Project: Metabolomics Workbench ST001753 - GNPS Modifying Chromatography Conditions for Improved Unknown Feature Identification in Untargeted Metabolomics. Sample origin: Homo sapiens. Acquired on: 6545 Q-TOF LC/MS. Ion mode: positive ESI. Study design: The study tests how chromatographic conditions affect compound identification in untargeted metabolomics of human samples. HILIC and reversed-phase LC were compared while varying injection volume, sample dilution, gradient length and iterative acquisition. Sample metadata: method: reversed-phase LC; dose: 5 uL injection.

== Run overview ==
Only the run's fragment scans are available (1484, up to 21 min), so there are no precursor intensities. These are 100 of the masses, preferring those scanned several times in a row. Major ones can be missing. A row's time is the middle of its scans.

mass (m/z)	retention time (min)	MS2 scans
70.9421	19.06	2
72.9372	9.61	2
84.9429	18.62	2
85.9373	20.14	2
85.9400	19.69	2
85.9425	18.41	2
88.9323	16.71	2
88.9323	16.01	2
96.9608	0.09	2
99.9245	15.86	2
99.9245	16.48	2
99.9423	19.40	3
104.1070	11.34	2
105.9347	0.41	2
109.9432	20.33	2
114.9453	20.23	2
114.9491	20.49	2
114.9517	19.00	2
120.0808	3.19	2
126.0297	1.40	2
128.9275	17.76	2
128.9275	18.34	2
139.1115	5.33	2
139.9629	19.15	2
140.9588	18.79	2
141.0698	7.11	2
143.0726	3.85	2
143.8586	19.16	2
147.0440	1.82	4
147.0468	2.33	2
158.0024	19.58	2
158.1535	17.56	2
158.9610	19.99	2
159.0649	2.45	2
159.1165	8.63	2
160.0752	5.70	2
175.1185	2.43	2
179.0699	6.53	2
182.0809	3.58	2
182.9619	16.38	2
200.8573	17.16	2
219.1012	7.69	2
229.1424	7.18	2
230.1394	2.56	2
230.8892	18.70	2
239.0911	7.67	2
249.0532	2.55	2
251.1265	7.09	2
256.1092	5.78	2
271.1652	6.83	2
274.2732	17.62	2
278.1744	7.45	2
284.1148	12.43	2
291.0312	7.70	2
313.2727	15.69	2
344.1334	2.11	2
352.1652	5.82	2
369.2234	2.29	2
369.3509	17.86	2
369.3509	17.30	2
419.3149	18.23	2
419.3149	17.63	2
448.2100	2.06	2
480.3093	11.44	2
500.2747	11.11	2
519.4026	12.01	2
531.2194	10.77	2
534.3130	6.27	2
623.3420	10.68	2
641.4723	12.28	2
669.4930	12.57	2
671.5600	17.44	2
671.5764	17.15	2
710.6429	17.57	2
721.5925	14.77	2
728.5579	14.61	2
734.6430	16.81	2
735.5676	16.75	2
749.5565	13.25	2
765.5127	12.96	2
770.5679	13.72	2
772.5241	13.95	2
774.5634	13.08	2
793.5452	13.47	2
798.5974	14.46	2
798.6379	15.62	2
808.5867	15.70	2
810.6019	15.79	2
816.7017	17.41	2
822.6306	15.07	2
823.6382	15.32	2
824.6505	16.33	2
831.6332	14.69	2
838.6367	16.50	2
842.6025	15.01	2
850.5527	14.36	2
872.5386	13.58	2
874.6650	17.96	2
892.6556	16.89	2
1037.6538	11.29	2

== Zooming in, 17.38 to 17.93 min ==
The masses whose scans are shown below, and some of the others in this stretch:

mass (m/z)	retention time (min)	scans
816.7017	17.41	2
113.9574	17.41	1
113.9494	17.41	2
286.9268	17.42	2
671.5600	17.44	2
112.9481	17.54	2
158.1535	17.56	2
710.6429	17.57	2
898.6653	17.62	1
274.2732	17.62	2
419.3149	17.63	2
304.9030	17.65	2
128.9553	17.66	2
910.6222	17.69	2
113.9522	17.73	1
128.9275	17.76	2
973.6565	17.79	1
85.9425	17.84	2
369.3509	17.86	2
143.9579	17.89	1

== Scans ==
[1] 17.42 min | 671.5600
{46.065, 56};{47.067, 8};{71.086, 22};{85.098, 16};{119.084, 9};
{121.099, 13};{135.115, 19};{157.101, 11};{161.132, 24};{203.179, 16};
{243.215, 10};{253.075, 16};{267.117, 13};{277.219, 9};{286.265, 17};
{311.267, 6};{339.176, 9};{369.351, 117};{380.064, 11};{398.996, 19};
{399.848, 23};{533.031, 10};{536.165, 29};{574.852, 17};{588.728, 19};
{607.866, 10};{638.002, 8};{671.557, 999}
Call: Best ion formula, uncertain: C43H75O5+.

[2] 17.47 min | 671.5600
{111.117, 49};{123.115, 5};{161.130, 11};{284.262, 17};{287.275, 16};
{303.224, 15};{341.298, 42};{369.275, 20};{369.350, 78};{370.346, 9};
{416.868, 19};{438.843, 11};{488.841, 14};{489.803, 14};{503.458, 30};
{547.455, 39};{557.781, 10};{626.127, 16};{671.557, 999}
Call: Best ion formula, uncertain: C43H75O5+. A better scan would help confirm this.

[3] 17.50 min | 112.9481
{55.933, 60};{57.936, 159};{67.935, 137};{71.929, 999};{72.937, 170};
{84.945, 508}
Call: Likely inorganic or metal-containing ion. Estimated probability 0.80.

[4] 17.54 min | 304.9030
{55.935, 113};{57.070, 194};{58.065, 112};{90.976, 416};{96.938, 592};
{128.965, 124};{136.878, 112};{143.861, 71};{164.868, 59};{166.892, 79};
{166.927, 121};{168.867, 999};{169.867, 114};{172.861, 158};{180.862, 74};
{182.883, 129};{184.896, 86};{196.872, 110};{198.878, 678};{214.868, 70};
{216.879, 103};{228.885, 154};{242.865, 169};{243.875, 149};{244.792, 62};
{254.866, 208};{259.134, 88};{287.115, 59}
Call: Likely inorganic or metal-containing ion. Estimated probability 0.80.

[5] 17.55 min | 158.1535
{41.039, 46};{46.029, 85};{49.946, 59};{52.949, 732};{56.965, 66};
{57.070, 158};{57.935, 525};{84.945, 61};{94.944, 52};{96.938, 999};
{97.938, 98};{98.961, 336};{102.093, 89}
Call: Best ion formula, uncertain: C9H20NO+. The call may need more than this one scan. Some main peaks are unassigned, so the spectrum may be mixed.

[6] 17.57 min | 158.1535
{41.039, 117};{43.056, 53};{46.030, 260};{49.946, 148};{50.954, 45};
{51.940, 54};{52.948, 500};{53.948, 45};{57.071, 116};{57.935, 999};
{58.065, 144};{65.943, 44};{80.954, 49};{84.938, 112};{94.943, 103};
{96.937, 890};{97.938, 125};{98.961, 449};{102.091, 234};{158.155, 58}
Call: Best ion formula, uncertain: C9H20NO+. The call may need more than this one scan. Some main peaks are unassigned, so the spectrum may be mixed.

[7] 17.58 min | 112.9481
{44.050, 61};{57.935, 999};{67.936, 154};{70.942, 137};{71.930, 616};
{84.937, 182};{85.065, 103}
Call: Likely inorganic or metal-containing ion. Estimated probability 0.80.

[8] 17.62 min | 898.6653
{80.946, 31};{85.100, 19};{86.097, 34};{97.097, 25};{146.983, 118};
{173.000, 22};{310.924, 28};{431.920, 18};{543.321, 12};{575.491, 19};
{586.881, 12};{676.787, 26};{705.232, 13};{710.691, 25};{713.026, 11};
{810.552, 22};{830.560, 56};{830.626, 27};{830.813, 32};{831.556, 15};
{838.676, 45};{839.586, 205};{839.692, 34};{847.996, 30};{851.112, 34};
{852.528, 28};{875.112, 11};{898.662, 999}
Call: A weak lead: PC O-44:6, C52H94NO7P, [M+Na]+. Estimated probability 0.58.
Assigned peaks: m/z 898.662 precursor | m/z 839.586 C49H85NaO7P+ (loss of C3H9N) | m/z 543.321 C30H49NaO5P+ | m/z 173.000 C6H6O4P+ | m/z 146.983 C4H4O4P+ | m/z 86.097 C5H12N+ | m/z 85.100 C6H13+

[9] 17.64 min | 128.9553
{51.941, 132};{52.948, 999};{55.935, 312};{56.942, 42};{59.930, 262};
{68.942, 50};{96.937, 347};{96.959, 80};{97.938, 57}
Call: Likely inorganic or metal-containing ion. Estimated probability 0.80.

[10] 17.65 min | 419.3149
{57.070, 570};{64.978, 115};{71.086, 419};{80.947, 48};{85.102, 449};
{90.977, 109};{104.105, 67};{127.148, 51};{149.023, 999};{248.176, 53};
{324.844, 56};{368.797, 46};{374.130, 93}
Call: Best ion formula, uncertain: C26H43O4+. The call may need more than this one scan. Estimated probability 0.69.
Assigned peaks: m/z 149.023 C8H5O3+ | m/z 127.148 C9H19+ | m/z 57.070 C4H9+

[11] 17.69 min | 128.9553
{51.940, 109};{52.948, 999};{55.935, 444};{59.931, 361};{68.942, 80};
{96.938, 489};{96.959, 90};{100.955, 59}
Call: Likely inorganic or metal-containing ion. Estimated probability 0.80.

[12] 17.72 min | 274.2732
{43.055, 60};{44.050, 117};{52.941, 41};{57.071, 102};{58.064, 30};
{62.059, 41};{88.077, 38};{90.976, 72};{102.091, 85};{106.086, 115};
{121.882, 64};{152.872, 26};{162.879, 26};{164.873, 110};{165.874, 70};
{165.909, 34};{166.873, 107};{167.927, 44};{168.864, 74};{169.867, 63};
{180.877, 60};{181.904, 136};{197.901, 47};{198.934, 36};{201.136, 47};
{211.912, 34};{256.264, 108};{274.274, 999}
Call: Best ion formula, uncertain: C16H36NO2+.

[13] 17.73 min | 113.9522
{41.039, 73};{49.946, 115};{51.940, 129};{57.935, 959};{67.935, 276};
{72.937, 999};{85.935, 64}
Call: Likely inorganic or metal-containing ion. Estimated probability 0.80.

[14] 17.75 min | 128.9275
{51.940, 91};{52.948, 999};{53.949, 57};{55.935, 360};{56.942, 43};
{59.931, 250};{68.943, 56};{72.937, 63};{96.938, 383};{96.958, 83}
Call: Likely inorganic or metal-containing ion. Estimated probability 0.80.

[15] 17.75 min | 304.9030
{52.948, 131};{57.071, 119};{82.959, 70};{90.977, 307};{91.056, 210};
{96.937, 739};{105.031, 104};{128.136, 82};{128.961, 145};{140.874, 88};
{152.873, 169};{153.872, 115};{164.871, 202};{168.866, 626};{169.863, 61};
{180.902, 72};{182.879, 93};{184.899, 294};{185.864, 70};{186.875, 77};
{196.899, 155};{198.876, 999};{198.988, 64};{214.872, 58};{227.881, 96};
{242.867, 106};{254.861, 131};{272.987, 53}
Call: Likely inorganic or metal-containing ion. Estimated probability 0.65.

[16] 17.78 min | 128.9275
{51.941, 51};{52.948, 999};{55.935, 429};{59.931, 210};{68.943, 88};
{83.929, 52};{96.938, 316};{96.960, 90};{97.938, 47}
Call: Likely inorganic or metal-containing ion. Estimated probability 0.80.

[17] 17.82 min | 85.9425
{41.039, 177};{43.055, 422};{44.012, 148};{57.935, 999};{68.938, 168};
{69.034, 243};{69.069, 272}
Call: Not annotated.

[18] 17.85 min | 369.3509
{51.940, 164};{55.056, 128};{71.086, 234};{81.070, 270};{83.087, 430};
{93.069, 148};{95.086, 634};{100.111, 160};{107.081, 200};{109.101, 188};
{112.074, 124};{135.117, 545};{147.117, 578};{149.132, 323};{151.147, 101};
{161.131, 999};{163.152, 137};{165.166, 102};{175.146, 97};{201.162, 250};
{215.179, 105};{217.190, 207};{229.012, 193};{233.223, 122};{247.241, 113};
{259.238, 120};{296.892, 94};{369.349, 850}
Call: Composition C27H45+; not identified further. Estimated probability 1.00. Likely class: Steroids and steroid derivatives.
Assigned peaks: m/z 369.349 precursor | m/z 247.241 C18H31+ | m/z 215.179 C16H23+ | m/z 161.131 C12H17+ | m/z 151.147 C11H19+ | m/z 149.132 C11H17+ | m/z 147.117 C11H15+ | m/z 135.117 C10H15+ | m/z 109.101 C8H13+ | m/z 95.086 C7H11+ | m/z 93.069 C7H9+ | m/z 81.070 C6H9+ | m/z 71.086 C5H11+
Ranked candidates: Cholesterol, CC(C)CCCC(C)C1CCC2C3CC=C4CC(O)CCC4(C)C3CCC12C as [M+H-H2O]+, p=0.26 | CC(C)CCCC(C)C1CCC2C3C(O)CC4=CCCCC4(C)C3CCC12C as [M+H-H2O]+, p=0.10 | CC(C)=CCCC(C)C1CCC2C3CC=C4CCCCC4(C)C3CCC12C as [M+H]+, p=0.07 | CC(C)CCCC(C)C1CCC2C3CC(O)C45CC4CCC5(C)C3CCC12C as [M+H-H2O]+, p=0.05 | other, p=0.52

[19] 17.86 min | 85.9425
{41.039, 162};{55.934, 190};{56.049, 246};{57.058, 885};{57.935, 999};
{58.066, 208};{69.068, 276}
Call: Unassigned.

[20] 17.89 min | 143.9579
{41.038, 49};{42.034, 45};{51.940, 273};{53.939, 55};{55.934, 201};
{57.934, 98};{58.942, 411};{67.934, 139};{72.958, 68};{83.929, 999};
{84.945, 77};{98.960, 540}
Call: Likely inorganic or metal-containing ion. Estimated probability 0.80.

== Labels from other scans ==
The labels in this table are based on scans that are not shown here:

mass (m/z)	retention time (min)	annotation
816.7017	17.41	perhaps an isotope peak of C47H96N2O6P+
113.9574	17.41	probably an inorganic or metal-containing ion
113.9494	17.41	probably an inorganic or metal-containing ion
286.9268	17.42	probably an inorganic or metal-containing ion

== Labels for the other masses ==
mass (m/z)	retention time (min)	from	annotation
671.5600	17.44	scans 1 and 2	tentatively C43H75O5+
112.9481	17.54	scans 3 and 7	probably an inorganic or metal-containing ion
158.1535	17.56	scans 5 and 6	tentatively C9H20NO+ (the spectrum may be mixed)
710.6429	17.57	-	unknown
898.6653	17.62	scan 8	tentatively PC O-44:6, C52H94NO7P [M+Na]+
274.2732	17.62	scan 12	tentatively C16H36NO2+
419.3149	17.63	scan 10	tentatively C26H43O4+
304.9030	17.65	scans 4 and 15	probably an inorganic or metal-containing ion
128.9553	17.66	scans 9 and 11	probably an inorganic or metal-containing ion
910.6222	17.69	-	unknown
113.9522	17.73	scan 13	probably an inorganic or metal-containing ion
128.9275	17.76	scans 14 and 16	probably an inorganic or metal-containing ion
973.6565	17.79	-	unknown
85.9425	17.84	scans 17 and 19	unknown
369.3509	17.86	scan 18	C27H45+
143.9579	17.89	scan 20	probably an inorganic or metal-containing ion